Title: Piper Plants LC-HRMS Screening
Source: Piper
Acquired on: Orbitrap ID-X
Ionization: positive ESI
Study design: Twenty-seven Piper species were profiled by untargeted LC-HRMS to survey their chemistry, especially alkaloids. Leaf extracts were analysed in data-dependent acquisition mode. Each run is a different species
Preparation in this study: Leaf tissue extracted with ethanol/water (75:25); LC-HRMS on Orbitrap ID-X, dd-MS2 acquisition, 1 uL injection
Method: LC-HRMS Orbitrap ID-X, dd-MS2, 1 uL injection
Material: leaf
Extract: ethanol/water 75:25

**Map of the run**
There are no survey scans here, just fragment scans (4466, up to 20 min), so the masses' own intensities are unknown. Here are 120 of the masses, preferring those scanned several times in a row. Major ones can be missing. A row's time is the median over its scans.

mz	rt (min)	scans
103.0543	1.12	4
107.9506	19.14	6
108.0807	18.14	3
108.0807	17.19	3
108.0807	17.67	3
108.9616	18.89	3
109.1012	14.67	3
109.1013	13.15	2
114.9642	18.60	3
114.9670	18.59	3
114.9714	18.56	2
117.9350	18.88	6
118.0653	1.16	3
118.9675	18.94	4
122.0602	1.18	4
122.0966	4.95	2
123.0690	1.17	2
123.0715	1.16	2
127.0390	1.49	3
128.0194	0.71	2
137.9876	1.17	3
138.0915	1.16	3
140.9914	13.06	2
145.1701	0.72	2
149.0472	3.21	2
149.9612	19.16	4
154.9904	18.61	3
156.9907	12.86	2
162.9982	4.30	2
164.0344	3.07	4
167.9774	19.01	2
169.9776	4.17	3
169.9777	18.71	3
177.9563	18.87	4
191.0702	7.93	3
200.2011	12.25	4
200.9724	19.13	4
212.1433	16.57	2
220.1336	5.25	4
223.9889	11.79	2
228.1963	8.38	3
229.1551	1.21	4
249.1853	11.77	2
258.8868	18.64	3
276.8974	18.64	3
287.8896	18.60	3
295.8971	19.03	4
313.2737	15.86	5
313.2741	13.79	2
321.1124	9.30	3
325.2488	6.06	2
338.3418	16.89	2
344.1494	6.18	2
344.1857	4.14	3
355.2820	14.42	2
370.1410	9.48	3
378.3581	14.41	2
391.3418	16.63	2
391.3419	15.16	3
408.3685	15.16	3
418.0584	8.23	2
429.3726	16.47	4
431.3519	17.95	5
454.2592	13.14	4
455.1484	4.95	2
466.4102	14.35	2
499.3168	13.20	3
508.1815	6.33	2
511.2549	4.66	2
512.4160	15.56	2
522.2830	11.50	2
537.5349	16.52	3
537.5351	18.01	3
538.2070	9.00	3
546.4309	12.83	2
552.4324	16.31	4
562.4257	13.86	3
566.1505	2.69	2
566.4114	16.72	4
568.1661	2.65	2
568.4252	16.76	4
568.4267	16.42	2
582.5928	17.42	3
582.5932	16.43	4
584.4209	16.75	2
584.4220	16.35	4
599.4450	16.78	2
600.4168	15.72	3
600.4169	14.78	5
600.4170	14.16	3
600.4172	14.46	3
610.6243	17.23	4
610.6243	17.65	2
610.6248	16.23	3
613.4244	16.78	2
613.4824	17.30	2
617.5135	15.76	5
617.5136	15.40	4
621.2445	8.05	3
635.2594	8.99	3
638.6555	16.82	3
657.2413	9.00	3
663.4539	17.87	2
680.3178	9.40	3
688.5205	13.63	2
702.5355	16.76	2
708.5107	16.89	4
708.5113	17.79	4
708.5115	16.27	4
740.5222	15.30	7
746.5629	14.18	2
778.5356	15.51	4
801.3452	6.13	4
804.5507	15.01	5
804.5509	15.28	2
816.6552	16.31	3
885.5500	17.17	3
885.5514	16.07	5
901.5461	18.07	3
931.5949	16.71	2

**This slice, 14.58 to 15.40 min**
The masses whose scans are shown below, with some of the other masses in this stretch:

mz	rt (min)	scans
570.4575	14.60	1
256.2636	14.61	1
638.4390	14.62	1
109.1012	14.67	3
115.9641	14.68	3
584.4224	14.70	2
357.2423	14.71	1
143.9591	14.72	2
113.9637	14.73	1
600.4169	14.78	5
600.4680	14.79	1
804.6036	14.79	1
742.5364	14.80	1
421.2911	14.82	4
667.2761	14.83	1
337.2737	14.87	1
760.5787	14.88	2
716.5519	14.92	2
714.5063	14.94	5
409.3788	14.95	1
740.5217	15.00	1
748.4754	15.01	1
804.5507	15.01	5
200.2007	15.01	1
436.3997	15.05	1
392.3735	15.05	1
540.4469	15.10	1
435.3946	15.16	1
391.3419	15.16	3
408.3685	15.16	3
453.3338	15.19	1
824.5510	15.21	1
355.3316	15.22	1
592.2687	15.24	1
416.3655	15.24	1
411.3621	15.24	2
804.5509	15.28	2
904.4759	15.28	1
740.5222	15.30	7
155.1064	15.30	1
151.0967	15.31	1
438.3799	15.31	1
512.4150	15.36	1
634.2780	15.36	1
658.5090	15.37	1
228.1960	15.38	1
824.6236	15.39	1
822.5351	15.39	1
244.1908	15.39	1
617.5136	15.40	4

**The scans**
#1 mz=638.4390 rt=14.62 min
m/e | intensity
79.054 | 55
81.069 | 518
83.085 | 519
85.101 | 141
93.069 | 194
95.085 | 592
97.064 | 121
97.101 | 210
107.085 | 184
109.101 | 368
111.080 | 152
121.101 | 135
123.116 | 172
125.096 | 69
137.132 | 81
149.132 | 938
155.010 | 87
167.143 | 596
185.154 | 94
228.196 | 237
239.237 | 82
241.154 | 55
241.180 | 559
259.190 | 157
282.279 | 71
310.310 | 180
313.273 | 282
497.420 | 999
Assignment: Tentatively the lipid PE 27:0;O (C32H64NO9P, [M+H]+).
Assigned peaks:
- 79.054 C6H7+
- 81.069 C6H9+
- 83.085 C6H11+
- 85.101 C6H13+
- 93.069 C7H9+
- 95.085 C7H11+
- 97.064 C6H9O+
- 97.101 C7H13+
- 107.085 C8H11+
- 109.101 C8H13+
- 111.080 C7H11O+
- 121.101 C9H13+
- 123.116 C9H15+
- 125.096 C8H13O+
- 137.132 C10H17+
- 149.132 C11H17+
- 155.010 C3H8O5P+
- 167.143 C11H19O+
- 185.154 C11H21O2+
- 228.196 C13H26NO2+
- 239.237 C16H31O+
- 241.180 C14H25O3+
- 259.190 C14H27O4+
- 282.279 C18H36NO+
- 310.310 C20H40NO+
- 313.273 C19H37O3+
- 497.420 C30H57O5+ loss of C2H8NO4P

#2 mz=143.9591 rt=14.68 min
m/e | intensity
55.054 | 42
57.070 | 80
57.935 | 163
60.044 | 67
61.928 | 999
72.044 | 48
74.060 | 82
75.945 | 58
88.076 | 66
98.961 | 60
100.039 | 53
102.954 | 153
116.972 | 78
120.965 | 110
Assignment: Likely inorganic or metal-containing ion.

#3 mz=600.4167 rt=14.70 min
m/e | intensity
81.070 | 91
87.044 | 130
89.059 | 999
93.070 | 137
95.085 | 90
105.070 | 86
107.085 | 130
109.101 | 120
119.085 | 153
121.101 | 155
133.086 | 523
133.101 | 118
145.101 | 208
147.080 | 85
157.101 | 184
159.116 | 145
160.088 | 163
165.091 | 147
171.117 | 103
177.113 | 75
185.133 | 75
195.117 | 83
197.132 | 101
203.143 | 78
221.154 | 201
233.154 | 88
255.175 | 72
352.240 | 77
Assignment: Small ions: 171.117 C13H15+, 165.091 C10H13O2+, 159.116 C12H15+, 157.101 C12H13+, 145.101 C11H13+, 133.101 C10H13+, 133.086 C6H13O3+, 121.101 C9H13+, 119.085 C9H11+, 109.101 C8H13+, 107.085 C8H11+, 105.070 C8H9+, 95.085 C7H11+, 93.070 C7H9+, 89.059 C4H9O2+, 87.044 C4H7O2+, 81.070 C6H9+.

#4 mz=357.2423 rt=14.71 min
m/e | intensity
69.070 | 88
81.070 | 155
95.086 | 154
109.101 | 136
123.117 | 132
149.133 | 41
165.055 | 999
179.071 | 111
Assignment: The ion is C23H33O3+.
Assigned peaks:
- 69.070 C5H9+
- 81.070 C6H9+
- 95.086 C7H11+
- 109.101 C8H13+
- 123.117 C9H15+
- 149.133 C11H17+
- 165.055 C9H9O3+ loss of C14H24
- 179.071 C10H11O3+ loss of C13H22

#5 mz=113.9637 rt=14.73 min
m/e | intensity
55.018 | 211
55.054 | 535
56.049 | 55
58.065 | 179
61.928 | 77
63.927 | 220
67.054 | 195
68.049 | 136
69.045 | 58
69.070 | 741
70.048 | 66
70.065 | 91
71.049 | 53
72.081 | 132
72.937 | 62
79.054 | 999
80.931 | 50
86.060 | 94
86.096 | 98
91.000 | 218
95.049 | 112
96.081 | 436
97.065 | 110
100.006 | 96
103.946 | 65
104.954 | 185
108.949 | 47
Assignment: Unknown.

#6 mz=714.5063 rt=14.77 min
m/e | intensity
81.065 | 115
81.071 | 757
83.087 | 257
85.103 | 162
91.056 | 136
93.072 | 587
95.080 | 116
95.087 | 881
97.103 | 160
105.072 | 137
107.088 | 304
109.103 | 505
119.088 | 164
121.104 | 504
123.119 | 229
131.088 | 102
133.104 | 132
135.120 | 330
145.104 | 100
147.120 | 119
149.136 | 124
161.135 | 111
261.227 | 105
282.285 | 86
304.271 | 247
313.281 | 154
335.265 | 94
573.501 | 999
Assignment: Tentative composition C39H73NO8P+. Some main peaks are unassigned, so the spectrum may be mixed.

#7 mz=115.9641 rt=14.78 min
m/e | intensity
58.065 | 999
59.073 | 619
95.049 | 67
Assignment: Reads as nickel adduct ion (NiC2H4NO+). This scan alone may not settle the call.

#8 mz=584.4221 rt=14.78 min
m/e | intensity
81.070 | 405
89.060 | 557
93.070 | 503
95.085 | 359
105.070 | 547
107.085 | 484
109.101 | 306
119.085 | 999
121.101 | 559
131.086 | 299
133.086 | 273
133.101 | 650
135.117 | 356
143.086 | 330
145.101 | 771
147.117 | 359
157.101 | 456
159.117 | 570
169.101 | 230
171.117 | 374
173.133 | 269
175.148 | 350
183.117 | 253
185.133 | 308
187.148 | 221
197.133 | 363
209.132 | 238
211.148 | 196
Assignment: Small ions: 173.133 C13H17+, 171.117 C13H15+, 169.101 C13H13+, 159.117 C12H15+, 157.101 C12H13+, 147.117 C11H15+, 145.101 C11H13+, 143.086 C11H11+, 135.117 C10H15+, 133.101 C10H13+, 133.086 C6H13O3+, 131.086 C10H11+, 121.101 C9H13+, 119.085 C9H11+, 109.101 C8H13+, 107.085 C8H11+, 105.070 C8H9+, 95.085 C7H11+, 93.070 C7H9+, 89.060 C4H9O2+, 81.070 C6H9+.

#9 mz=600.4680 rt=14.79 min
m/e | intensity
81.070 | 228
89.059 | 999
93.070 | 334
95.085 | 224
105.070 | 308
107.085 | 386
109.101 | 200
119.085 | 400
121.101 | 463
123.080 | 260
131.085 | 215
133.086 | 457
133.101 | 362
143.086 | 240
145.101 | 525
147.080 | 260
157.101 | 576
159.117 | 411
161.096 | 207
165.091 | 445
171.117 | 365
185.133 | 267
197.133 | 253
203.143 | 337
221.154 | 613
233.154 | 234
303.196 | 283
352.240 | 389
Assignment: Tentatively Polidocanol, CCCCCCCCCCCCOCCOCCOCCOCCOCCOCCOCCOCCOCCO or a related isomer (C30H62O10, [M+NH4]+). This scan alone may not settle the call.
Assigned peaks:
- 81.070 C6H9+
- 89.059 C4H9O2+
- 93.070 C7H9+
- 95.085 C7H11+
- 105.070 C8H9+
- 107.085 C8H11+
- 109.101 C8H13+
- 119.085 C9H11+
- 121.101 C9H13+
- 123.080 C8H11O+
- 131.085 C10H11+
- 133.086 C6H13O3+
- 133.101 C10H13+
- 143.086 C11H11+
- 145.101 C11H13+
- 147.080 C10H11O+
- 157.101 C12H13+
- 159.117 C12H15+
- 161.096 C11H13O+
- 165.091 C10H13O2+
- 171.117 C13H15+
- 185.133 C14H17+
- 197.133 C15H17+
- 203.143 C14H19O+
- 221.154 C14H21O2+
Candidates for C30H62O10 [M+NH4]+, with the chance of each:
- Polidocanol, CCCCCCCCCCCCOCCOCCOCCOCCOCCOCCOCCOCCOCCO (0.32)
- something else (0.68)

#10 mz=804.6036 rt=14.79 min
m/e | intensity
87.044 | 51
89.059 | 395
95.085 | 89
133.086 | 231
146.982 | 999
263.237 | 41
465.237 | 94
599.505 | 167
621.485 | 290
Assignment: Small ions: 133.086 C6H13O3+, 95.085 C7H11+, 89.059 C4H9O2+, 87.044 C4H7O2+.

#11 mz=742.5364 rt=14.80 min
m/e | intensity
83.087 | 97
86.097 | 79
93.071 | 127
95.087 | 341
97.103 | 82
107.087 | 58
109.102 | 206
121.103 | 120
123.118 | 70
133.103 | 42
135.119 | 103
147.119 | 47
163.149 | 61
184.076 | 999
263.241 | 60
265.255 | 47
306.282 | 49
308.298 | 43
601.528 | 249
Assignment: Tentative composition C41H77NO8P+. Class: Glycerophospholipids. This scan alone may not settle the call.
Assigned peaks:
- 184.076 C12H10NO+

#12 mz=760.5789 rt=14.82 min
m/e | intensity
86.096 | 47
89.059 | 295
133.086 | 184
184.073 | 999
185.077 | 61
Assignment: Probably PC 34:2, C42H80NO8P, as [M+H]+. The selected precursor is its M+2 isotope peak.

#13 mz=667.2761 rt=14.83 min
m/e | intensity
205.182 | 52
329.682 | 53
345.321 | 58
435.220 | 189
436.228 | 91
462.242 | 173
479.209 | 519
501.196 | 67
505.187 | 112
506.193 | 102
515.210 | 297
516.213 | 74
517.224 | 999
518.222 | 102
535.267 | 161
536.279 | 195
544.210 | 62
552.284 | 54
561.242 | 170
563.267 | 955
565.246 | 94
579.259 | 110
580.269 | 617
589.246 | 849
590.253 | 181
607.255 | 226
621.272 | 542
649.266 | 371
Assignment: C37H39N4O8+; most likely C37H38N4O8 as [M+H]+. No structure assigned. Class: Tetrapyrroles and derivatives.
Assigned peaks:
- 435.220 C30H29NO2+•
- 436.228 C30H30NO2+
- 462.242 C32H32NO2+
- 515.210 C34H29NO4+•
- 518.222 C36H28N3O+
- 536.279 C35H38NO4+ loss of C2HN3O4
- 544.210 C35H30NO5+ loss of C2H9N3O3
- 552.284 C34H38N3O4+ loss of C3HNO4
- 579.259 C34H35N4O5+ loss of C3H4O3
- 580.269 C36H38NO6+ loss of CHN3O2
- 607.255 C35H35N4O6+ loss of C2H4O2
- 621.272 C36H37N4O6+ loss of CH2O2
- 649.266 C37H37N4O7+ loss of H2O
Candidates for C37H38N4O8 [M+H]+, with the chance of each:
- C=CC1=C(C)C2=NC1=CC1=NC(=C(CC)C1=CO)C=C1N=C3C(=C1C)C(=O)OC(O)(C(=O)OC)C3=C1NC(=C2)C(C)C1CCC(=O)OCC (0.17)
- something else (0.83)

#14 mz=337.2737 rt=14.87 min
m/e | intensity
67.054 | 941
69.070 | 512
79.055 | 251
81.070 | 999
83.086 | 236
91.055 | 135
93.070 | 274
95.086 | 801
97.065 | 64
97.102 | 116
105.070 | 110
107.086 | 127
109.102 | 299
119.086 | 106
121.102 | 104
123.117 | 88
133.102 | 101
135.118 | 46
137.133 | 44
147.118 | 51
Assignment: [M+H-H2O]+ of MG 18:2, C21H38O4.
Assigned peaks:
- 67.054 C5H7+
- 69.070 C5H9+
- 79.055 C6H7+
- 81.070 C6H9+
- 83.086 C6H11+
- 91.055 C7H7+
- 93.070 C7H9+
- 95.086 C7H11+
- 97.065 C6H9O+
- 97.102 C7H13+
- 105.070 C8H9+
- 107.086 C8H11+
- 109.102 C8H13+
- 119.086 C9H11+
- 121.102 C9H13+
- 123.117 C9H15+

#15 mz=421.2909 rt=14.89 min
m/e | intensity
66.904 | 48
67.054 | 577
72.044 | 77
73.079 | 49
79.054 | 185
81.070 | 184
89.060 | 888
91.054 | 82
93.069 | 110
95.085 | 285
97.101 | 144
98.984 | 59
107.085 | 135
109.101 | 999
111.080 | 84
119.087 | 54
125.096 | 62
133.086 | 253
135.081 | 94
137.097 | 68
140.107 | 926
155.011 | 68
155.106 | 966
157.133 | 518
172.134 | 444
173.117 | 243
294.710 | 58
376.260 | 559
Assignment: Small ions: 173.117 C9H17O3+, 172.134 C9H18NO2+, 157.133 C8H17N2O+, 155.106 C9H15O2+, 140.107 C8H14NO+, 135.081 C9H11O+, 133.086 C6H13O3+, 125.096 C8H13O+, 111.080 C7H11O+, 109.101 C8H13+, 107.085 C8H11+, 97.101 C7H13+, 95.085 C7H11+, 93.069 C7H9+, 91.054 C7H7+, 89.060 C4H9O2+, 81.070 C6H9+, 79.054 C6H7+, 72.044 C3H6NO+, 67.054 C5H7+. Formula candidates: C20H41N2O7+, score 0.40.

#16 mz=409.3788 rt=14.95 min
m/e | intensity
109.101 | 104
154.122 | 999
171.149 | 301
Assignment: The ion is C25H49N2O2+.
Assigned peaks:
- 109.101 C8H13+
- 154.122 C9H16NO+
- 171.149 C9H19N2O+

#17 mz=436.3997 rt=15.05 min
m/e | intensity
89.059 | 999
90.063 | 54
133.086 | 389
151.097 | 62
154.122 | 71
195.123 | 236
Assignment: C24H54NO5+; most likely C24H50O5 as [M+NH4]+. No structure assigned. Class: Organooxygen compounds.
Assigned peaks:
- 151.097 C6H15O4+
- 154.122 C9H16NO+
- 195.123 C8H19O5+
Candidates for C24H50O5 [M+NH4]+, with the chance of each:
- 2-[2-[2-(2-hexadecoxyethoxy)ethoxy]ethoxy]ethanol, CCCCCCCCCCCCCCCCOCCOCCOCCOCCO (0.51)
- something else (0.49)

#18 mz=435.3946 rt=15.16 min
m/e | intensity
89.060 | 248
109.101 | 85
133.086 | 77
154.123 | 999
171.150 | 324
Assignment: The ion is C27H51N2O2+.
Assigned peaks:
- 109.101 C8H13+
- 154.123 C9H16NO+
- 171.150 C9H19N2O+

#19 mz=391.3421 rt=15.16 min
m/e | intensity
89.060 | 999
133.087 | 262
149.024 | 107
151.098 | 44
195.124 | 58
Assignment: The ion is C22H47O5+. This ion alone may not settle the call.

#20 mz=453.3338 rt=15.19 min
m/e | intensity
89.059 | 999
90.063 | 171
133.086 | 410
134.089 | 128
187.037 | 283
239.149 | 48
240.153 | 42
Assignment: Tentative composition C28H46NaO3+. This ion alone may not settle the call.
Assigned peaks:
- 187.037 C9H8NaO3+

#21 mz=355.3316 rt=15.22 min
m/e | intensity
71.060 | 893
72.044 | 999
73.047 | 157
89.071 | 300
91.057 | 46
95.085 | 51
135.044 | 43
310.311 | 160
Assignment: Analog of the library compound (CCCCCCCCCCCCCCCCCC(=O)NC(CCCN)C(=O)O); mass difference -44.0262, -C2H4O. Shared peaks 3, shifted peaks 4. That gives C21H42N2O2 ([M+H]+). Treat the relationship as a lead only.
Assigned peaks:
- 71.060 C3H7N2+
- 72.044 C3H6NO+
- 89.071 C3H9N2O+
- 95.085 C7H11+

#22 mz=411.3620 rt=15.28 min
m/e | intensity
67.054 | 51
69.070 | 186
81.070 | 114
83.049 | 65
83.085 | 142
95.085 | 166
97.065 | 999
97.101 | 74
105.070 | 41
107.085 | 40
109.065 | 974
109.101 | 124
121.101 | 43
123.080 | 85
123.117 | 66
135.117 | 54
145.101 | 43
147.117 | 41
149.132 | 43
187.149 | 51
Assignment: C29H47O+; most likely C29H46O as [M+H]+. No structure assigned. Class: Steroids and steroid derivatives.
Assigned peaks:
- 67.054 C5H7+
- 69.070 C5H9+
- 81.070 C6H9+
- 83.049 C5H7O+
- 83.085 C6H11+
- 95.085 C7H11+
- 97.065 C6H9O+
- 97.101 C7H13+
- 105.070 C8H9+
- 107.085 C8H11+
- 109.065 C7H9O+
- 109.101 C8H13+
- 121.101 C9H13+
- 123.080 C8H11O+
- 123.117 C9H15+
- 135.117 C10H15+
- 145.101 C11H13+
- 147.117 C11H15+
- 149.132 C11H17+
Candidates for C29H46O [M+H]+, with the chance of each:
- Stigmasta-4,22-dien-3-one, CCC(C=CC(C)C1CCC2C3CCC4=CC(=O)CCC4(C)C3CCC12C)C(C)C (0.21)
- C=C(CCC(C)C1CCC2C3CCC4=CC(=O)CCC4(C)C3CCC12C)C(C)CC (0.03)
- something else (0.76)

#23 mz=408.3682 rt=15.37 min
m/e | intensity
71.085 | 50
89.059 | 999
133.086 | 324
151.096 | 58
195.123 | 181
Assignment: Tentatively 2-[2-[2-(2-tetradecoxyethoxy)ethoxy]ethoxy]ethanol, CCCCCCCCCCCCCCOCCOCCOCCOCCO or a related isomer (C22H46O5, [M+NH4]+). Class: Organooxygen compounds.
Assigned peaks:
- 71.085 C5H11+
- 151.096 C6H15O4+
- 195.123 C8H19O5+

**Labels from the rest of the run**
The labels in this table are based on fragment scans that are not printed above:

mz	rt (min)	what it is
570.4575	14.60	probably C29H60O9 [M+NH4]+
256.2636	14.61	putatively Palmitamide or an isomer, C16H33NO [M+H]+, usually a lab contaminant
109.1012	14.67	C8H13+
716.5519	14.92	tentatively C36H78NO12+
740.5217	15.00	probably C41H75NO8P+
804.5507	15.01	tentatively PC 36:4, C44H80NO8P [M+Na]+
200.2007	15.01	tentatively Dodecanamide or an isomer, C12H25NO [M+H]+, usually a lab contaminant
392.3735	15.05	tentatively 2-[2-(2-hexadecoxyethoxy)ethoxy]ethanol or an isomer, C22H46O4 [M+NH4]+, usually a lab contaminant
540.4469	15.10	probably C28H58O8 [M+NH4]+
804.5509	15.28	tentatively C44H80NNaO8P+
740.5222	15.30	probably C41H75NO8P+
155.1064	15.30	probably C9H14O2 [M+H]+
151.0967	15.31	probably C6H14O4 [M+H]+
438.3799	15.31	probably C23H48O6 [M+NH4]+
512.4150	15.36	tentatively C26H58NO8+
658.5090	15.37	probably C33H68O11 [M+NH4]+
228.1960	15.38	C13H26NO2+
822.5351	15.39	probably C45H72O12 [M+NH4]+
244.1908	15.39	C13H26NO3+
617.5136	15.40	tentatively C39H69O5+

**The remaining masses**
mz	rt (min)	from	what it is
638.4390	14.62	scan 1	tentatively PE 27:0;O, C32H64NO9P [M+H]+
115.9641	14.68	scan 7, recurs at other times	probably a nickel adduct ion (perhaps background, or a peak's tail)
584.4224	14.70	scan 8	unknown
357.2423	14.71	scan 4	C23H33O3+
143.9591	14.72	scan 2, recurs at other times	probably an inorganic or metal-containing ion (perhaps background, or a peak's tail)
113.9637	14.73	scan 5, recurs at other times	unknown (perhaps background, or a peak's tail)
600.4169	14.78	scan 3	unknown
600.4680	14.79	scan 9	tentatively Polidocanol or an isomer, C30H62O10 [M+NH4]+, usually a lab contaminant
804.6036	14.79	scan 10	unknown
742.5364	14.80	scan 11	tentatively C41H77NO8P+
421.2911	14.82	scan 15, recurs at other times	unknown (perhaps background, or a peak's tail)
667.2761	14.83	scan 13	probably C37H38N4O8 [M+H]+
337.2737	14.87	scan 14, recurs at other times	MG 18:2, C21H38O4 [M+H-H2O]+ (perhaps background, or a peak's tail)
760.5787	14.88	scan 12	perhaps an isotope peak of C42H81NO8P+
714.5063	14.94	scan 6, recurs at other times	tentatively C39H73NO8P+ (the spectrum may be mixed) (perhaps background, or a peak's tail)
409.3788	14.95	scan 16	C25H49N2O2+
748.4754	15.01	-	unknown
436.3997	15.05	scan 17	probably C24H50O5 [M+NH4]+
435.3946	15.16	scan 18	C27H51N2O2+
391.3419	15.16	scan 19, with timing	probably [M+H]+ of the molecule that gives 408.3685 (C22H46O5), usually a lab contaminant
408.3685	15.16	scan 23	tentatively 2-[2-[2-(2-tetradecoxyethoxy)ethoxy]ethoxy]ethanol or an isomer, C22H46O5 [M+NH4]+, usually a lab contaminant
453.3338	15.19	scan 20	tentatively C28H46NaO3+
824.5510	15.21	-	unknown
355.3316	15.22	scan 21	probably C21H42N2O2 [M+H]+
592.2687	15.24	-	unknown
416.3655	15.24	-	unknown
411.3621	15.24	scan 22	probably C29H46O [M+H]+
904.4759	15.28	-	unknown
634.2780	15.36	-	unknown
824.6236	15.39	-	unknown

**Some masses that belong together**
- At 15.16 min, 2 masses probably come from one molecule, tentatively 2-[2-[2-(2-tetradecoxyethoxy)ethoxy]ethoxy]ethanol or an isomer (C22H46O5), usually a lab contaminant: 408.3685 [M+NH4]+ and 391.3419 [M+H]+.